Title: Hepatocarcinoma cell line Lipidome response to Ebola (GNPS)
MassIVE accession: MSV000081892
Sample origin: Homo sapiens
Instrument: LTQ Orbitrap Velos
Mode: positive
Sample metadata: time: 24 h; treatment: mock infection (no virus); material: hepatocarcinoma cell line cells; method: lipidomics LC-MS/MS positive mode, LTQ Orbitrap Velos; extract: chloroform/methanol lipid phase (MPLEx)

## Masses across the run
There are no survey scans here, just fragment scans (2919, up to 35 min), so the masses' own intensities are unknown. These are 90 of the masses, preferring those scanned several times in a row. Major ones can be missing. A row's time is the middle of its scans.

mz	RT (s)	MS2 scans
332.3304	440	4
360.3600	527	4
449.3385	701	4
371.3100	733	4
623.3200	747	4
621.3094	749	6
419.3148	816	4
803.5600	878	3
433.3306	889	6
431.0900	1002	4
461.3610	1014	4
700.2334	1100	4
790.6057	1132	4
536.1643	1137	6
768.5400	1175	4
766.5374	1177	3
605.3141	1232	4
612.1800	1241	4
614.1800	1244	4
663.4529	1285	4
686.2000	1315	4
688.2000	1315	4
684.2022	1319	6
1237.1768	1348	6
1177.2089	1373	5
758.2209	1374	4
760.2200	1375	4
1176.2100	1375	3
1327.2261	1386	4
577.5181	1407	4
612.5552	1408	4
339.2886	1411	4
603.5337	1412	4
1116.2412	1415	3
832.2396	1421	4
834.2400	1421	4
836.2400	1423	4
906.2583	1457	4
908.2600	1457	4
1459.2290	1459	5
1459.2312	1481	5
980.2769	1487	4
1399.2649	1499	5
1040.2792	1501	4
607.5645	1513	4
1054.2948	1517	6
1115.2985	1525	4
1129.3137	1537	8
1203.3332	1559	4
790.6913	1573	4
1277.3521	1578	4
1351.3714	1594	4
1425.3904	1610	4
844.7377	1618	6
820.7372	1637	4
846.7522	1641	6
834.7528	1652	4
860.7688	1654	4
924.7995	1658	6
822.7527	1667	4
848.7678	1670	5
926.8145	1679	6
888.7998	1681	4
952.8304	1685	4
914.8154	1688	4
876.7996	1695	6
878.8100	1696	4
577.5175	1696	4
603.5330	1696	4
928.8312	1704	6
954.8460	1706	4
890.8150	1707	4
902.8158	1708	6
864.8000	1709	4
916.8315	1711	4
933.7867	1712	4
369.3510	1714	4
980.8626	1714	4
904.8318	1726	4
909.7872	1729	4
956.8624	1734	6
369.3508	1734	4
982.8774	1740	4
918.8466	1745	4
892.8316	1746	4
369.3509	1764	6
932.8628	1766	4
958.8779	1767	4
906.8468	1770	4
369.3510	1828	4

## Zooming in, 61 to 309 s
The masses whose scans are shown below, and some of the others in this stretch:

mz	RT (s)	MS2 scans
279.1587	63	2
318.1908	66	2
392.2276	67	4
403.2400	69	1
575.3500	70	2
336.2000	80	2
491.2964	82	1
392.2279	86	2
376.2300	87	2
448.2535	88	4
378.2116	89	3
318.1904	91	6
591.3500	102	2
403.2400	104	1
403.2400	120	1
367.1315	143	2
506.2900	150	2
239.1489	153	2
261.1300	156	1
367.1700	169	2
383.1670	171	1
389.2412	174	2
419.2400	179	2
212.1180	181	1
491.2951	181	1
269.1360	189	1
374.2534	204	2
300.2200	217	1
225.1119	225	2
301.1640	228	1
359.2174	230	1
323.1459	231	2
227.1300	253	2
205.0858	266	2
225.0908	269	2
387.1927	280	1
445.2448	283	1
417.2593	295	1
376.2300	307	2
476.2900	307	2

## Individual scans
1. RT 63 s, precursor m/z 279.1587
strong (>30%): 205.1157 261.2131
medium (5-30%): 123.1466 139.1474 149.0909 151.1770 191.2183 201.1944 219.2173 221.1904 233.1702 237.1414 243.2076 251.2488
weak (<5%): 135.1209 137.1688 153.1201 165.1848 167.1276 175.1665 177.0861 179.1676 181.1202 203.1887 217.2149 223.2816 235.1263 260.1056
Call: Tentative composition C16H23O4+. Some main peaks are unassigned, so the spectrum may be mixed.

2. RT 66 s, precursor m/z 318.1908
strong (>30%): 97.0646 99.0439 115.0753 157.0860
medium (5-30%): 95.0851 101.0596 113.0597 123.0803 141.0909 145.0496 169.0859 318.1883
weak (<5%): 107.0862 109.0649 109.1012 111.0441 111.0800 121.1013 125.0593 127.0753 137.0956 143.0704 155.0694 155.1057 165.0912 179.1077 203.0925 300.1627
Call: Ion C15H28NO6+, likely [M+NH4]+ of C15H24O6; structure open. Estimated probability 0.88.
Peak formulas, by exact mass:
95.0851 = C7H11+
97.0646 = C6H9O+
99.0439 = C5H7O2+
101.0596 = C5H9O2+
109.0649 = C7H9O+
109.1012 = C8H13+
111.0441 = C6H7O2+
111.0800 = C7H11O+
113.0597 = C6H9O2+
115.0753 = C6H11O2+
123.0803 = C8H11O+
137.0956 = C9H13O+
141.0909 = C8H13O2+
145.0496 = C6H9O4+
157.0860 = C8H13O3+
169.0859 = C9H13O3+
318.1883 = C15H28NO6+ (precursor)
Structure candidates for C15H24O6 [M+NH4]+, most likely first:
CC=COC1C(C2COC(C)(C)O2)OC2OC(C)(C)OC21 0.11
other 0.89

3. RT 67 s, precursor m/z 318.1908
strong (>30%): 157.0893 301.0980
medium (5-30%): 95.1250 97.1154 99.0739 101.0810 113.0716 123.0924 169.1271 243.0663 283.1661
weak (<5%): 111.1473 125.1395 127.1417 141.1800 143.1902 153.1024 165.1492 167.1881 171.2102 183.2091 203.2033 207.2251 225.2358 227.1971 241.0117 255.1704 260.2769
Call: Composition C15H28NO6+; not identified further. This scan alone may not settle the call. Some main peaks are unassigned, so the spectrum may be mixed.

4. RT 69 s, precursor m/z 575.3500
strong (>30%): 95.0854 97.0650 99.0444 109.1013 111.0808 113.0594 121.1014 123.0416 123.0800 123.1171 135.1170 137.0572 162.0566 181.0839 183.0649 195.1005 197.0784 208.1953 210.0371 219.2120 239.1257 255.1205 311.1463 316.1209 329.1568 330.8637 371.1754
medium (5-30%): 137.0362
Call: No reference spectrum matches. No formula scored well. Fragments with one fitting formula: 135.1170 C10H15+, 123.1171 C9H15+, 123.0800 C8H11O+, 121.1014 C9H13+, 113.0594 C6H9O2+, 111.0808 C7H11O+, 109.1013 C8H13+, 99.0444 C5H7O2+, 97.0650 C6H9O+, 95.0854 C7H11+.

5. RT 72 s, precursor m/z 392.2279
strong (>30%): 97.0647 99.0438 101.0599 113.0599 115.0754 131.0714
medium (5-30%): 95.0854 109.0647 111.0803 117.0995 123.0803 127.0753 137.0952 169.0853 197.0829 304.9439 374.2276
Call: Tentative composition C18H34NO8+. Estimated probability 0.64.
Peak formulas, by exact mass:
95.0854 = C7H11+
97.0647 = C6H9O+
99.0438 = C5H7O2+
101.0599 = C5H9O2+
109.0647 = C7H9O+
111.0803 = C7H11O+
113.0599 = C6H9O2+
115.0754 = C6H11O2+
123.0803 = C8H11O+
127.0753 = C7H11O2+
137.0952 = C9H13O+
169.0853 = C9H13O3+
197.0829 = C13H11NO+•

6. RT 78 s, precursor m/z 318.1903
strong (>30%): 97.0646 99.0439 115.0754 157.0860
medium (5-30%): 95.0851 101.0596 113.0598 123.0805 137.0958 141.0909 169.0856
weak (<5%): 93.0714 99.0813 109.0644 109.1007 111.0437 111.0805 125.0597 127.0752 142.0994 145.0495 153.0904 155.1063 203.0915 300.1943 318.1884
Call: Ion C15H28NO6+, likely [M+NH4]+ of C15H24O6; structure open. Estimated probability 0.88.
Peak formulas, by exact mass:
95.0851 = C7H11+
97.0646 = C6H9O+
99.0439 = C5H7O2+
101.0596 = C5H9O2+
109.0644 = C7H9O+
111.0805 = C7H11O+
113.0598 = C6H9O2+
115.0754 = C6H11O2+
123.0805 = C8H11O+
125.0597 = C7H9O2+
137.0958 = C9H13O+
141.0909 = C8H13O2+
145.0495 = C6H9O4+
157.0860 = C8H13O3+
169.0856 = C9H13O3+
203.0915 = C9H15O5+
318.1884 = C15H28NO6+ (precursor)
Structure candidates for C15H24O6 [M+NH4]+, most likely first:
CC=COC1C(C2COC(C)(C)O2)OC2OC(C)(C)OC21 0.11
other 0.89

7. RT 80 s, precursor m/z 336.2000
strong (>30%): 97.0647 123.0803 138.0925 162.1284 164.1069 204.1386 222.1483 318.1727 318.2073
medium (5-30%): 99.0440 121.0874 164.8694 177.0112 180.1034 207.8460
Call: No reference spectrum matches. No formula scored well. Fragments with one fitting formula: 164.1069 C10H14NO+, 123.0803 C8H11O+, 99.0440 C5H7O2+, 97.0647 C6H9O+.

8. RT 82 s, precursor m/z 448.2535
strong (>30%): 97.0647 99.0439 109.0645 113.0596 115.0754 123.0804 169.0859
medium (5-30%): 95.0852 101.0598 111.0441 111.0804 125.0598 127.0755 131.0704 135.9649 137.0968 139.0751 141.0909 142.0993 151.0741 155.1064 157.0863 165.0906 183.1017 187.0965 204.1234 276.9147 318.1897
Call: Tentative composition C21H38NO9+. Estimated probability 0.59.
Peak formulas, by exact mass:
95.0852 = C7H11+
97.0647 = C6H9O+
99.0439 = C5H7O2+
101.0598 = C5H9O2+
109.0645 = C7H9O+
111.0441 = C6H7O2+
111.0804 = C7H11O+
113.0596 = C6H9O2+
115.0754 = C6H11O2+
123.0804 = C8H11O+
125.0598 = C7H9O2+
127.0755 = C7H11O2+
131.0704 = C6H11O3+
137.0968 = C9H13O+
139.0751 = C8H11O2+
141.0909 = C8H13O2+
155.1064 = C9H15O2+
157.0863 = C8H13O3+
165.0906 = C10H13O2+
169.0859 = C9H13O3+
183.1017 = C10H15O3+
187.0965 = C9H15O4+
204.1234 = C9H18NO4+

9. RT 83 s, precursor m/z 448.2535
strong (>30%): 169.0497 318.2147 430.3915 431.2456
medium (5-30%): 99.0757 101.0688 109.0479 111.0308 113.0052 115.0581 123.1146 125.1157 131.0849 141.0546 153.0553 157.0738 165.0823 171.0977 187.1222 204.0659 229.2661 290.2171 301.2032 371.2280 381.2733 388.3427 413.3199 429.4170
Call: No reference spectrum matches. No formula scored well. Fragments with one fitting formula: 169.0497 C8H9O4+, 141.0546 C7H9O3+.

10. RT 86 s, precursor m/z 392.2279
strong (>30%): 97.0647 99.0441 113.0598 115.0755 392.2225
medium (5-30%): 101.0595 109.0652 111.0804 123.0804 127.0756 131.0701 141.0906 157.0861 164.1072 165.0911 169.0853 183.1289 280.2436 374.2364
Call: Tentative composition C18H34NO8+. Estimated probability 0.64.
Peak formulas, by exact mass:
97.0647 = C6H9O+
99.0441 = C5H7O2+
101.0595 = C5H9O2+
109.0652 = C7H9O+
111.0804 = C7H11O+
113.0598 = C6H9O2+
115.0755 = C6H11O2+
123.0804 = C8H11O+
127.0756 = C7H11O2+
131.0701 = C6H11O3+
141.0906 = C8H13O2+
157.0861 = C8H13O3+
164.1072 = C10H14NO+
165.0911 = C10H13O2+
169.0853 = C9H13O3+

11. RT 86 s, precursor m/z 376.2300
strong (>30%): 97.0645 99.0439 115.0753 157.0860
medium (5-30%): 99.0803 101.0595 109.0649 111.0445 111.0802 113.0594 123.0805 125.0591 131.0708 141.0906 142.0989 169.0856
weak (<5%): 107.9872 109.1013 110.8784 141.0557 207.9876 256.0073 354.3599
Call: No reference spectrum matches. No formula scored well. Fragments with one fitting formula: 157.0860 C8H13O3+, 141.0906 C8H13O2+, 123.0805 C8H11O+, 115.0753 C6H11O2+, 113.0594 C6H9O2+, 111.0802 C7H11O+, 111.0445 C6H7O2+, 109.0649 C7H9O+, 101.0595 C5H9O2+, 99.0803 C6H11O+, 99.0439 C5H7O2+, 97.0645 C6H9O+.

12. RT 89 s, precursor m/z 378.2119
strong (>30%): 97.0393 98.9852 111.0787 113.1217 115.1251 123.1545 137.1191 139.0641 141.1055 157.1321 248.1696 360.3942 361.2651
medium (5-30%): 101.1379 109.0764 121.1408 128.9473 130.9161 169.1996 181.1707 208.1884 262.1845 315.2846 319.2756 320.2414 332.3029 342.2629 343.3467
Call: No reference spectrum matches. No formula scored well. Fragments with one fitting formula: 109.0764 C6H9N2+, 97.0393 C4H5N2O+.

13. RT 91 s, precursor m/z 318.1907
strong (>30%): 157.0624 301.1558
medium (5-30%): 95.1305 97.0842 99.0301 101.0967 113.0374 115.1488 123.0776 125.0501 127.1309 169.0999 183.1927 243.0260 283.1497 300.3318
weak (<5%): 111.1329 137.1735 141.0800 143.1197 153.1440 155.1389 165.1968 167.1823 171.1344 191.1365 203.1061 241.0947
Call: Composition C15H28NO6+; not identified further. This scan alone may not settle the call. Some main peaks are unassigned, so the spectrum may be mixed.

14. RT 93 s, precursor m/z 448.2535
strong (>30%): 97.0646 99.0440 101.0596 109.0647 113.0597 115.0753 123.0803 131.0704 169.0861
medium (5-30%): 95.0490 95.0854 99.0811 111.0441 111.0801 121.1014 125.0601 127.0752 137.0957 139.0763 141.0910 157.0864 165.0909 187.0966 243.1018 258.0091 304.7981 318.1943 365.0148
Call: Tentative composition C21H38NO9+. Estimated probability 0.59.
Peak formulas, by exact mass:
95.0490 = C6H7O+
95.0854 = C7H11+
97.0646 = C6H9O+
99.0440 = C5H7O2+
99.0811 = C6H11O+
101.0596 = C5H9O2+
109.0647 = C7H9O+
111.0441 = C6H7O2+
111.0801 = C7H11O+
113.0597 = C6H9O2+
115.0753 = C6H11O2+
121.1014 = C9H13+
123.0803 = C8H11O+
125.0601 = C7H9O2+
127.0752 = C7H11O2+
131.0704 = C6H11O3+
137.0957 = C9H13O+
139.0763 = C8H11O2+
141.0910 = C8H13O2+
157.0864 = C8H13O3+
165.0909 = C10H13O2+
169.0861 = C9H13O3+
187.0966 = C9H15O4+
243.1018 = C15H15O3+

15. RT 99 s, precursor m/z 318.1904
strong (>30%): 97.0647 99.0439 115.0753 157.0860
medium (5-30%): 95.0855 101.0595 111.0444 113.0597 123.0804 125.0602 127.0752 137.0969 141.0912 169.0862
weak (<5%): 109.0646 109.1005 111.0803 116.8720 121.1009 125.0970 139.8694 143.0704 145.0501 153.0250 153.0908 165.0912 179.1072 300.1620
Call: Ion C15H28NO6+, likely [M+NH4]+ of C15H24O6; structure open. Estimated probability 0.87.
Peak formulas, by exact mass:
95.0855 = C7H11+
97.0647 = C6H9O+
99.0439 = C5H7O2+
101.0595 = C5H9O2+
109.0646 = C7H9O+
111.0444 = C6H7O2+
111.0803 = C7H11O+
113.0597 = C6H9O2+
115.0753 = C6H11O2+
123.0804 = C8H11O+
125.0602 = C7H9O2+
127.0752 = C7H11O2+
137.0969 = C9H13O+
141.0912 = C8H13O2+
157.0860 = C8H13O3+
169.0862 = C9H13O3+
Structure candidates for C15H24O6 [M+NH4]+, most likely first:
CC=COC1C(C2COC(C)(C)O2)OC2OC(C)(C)OC21 0.11
other 0.89

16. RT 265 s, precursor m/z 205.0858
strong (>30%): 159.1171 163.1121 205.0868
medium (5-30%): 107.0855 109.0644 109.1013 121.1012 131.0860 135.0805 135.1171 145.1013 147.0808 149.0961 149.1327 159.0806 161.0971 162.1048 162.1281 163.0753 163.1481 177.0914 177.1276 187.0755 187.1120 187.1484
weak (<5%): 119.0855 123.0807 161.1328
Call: Tentative composition C12H13O3+. This spectrum alone may not be enough to confirm it.

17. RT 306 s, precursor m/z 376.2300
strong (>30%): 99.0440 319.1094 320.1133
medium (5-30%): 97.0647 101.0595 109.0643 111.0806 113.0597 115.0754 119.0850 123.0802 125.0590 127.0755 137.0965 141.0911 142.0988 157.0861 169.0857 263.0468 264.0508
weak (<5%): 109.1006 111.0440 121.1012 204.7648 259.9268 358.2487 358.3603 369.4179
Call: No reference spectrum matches. No formula scored well. Fragments with one fitting formula: 157.0861 C8H13O3+, 141.0911 C8H13O2+, 137.0965 C9H13O+, 127.0755 C7H11O2+, 123.0802 C8H11O+, 115.0754 C6H11O2+, 113.0597 C6H9O2+, 111.0806 C7H11O+, 101.0595 C5H9O2+, 99.0440 C5H7O2+, 97.0647 C6H9O+.

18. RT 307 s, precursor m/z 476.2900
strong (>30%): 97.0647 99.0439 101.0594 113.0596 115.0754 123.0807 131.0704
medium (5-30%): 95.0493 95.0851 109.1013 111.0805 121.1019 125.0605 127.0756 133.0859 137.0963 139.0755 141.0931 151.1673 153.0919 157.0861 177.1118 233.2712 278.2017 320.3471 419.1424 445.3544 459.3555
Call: Tentative composition C29H38N3O3+. This scan alone may not settle the call. Estimated probability 0.77.
Peak formulas, by exact mass:
95.0493 = C6H7O+
95.0851 = C7H11+
97.0647 = C6H9O+
99.0439 = C5H7O2+
101.0594 = C5H9O2+
109.1013 = C8H13+
111.0805 = C7H11O+
113.0596 = C6H9O2+
115.0754 = C6H11O2+
121.1019 = C9H13+
123.0807 = C8H11O+
125.0605 = C7H9O2+
127.0756 = C7H11O2+
131.0704 = C6H11O3+
137.0963 = C9H13O+
139.0755 = C8H11O2+
153.0919 = C9H13O2+
157.0861 = C8H13O3+

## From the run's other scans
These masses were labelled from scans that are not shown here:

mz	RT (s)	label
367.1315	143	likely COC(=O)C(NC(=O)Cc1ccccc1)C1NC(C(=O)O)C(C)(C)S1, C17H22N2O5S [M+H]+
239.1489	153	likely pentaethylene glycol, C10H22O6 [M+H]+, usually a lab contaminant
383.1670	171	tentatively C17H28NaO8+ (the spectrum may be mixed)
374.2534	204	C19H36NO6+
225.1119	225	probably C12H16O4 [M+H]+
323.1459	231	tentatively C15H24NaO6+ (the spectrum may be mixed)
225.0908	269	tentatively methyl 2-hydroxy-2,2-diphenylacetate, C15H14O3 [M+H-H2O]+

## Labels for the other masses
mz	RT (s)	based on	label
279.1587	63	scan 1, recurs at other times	tentatively C16H23O4+ (the spectrum may be mixed) (perhaps background, or a peak's tail)
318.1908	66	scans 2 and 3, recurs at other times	probably C15H24O6 [M+NH4]+ (perhaps background, or a peak's tail)
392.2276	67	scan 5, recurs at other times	tentatively C18H34NO8+ (perhaps background, or a peak's tail)
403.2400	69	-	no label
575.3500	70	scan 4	no label
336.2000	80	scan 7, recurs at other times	no label (perhaps background, or a peak's tail)
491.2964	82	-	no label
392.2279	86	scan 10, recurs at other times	tentatively C18H34NO8+ (perhaps background, or a peak's tail)
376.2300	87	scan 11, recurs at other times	no label (perhaps background, or a peak's tail)
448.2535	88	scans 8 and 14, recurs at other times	tentatively C21H38NO9+ (perhaps background, or a peak's tail)
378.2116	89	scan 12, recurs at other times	no label (perhaps background, or a peak's tail)
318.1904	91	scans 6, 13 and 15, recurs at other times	probably C15H24O6 [M+NH4]+ (perhaps background, or a peak's tail)
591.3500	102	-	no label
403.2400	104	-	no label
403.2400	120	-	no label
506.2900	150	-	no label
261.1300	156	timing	probably [M+Na]+ of the molecule that gives 239.1489 (likely pentaethylene glycol), usually a lab contaminant
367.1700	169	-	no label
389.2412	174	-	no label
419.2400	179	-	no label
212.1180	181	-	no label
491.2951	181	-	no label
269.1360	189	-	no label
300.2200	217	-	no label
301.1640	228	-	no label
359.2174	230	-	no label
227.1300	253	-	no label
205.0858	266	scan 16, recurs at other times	tentatively C12H13O3+ (perhaps background, or a peak's tail)
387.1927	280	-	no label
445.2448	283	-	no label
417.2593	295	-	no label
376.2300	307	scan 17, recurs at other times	no label (perhaps background, or a peak's tail)
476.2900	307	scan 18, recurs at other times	tentatively C29H38N3O3+ (perhaps background, or a peak's tail)

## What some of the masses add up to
- At 153 s, 2 masses probably come from one molecule, likely pentaethylene glycol (C10H22O6), usually a lab contaminant: 239.1489 [M+H]+ and 261.1300 [M+Na]+.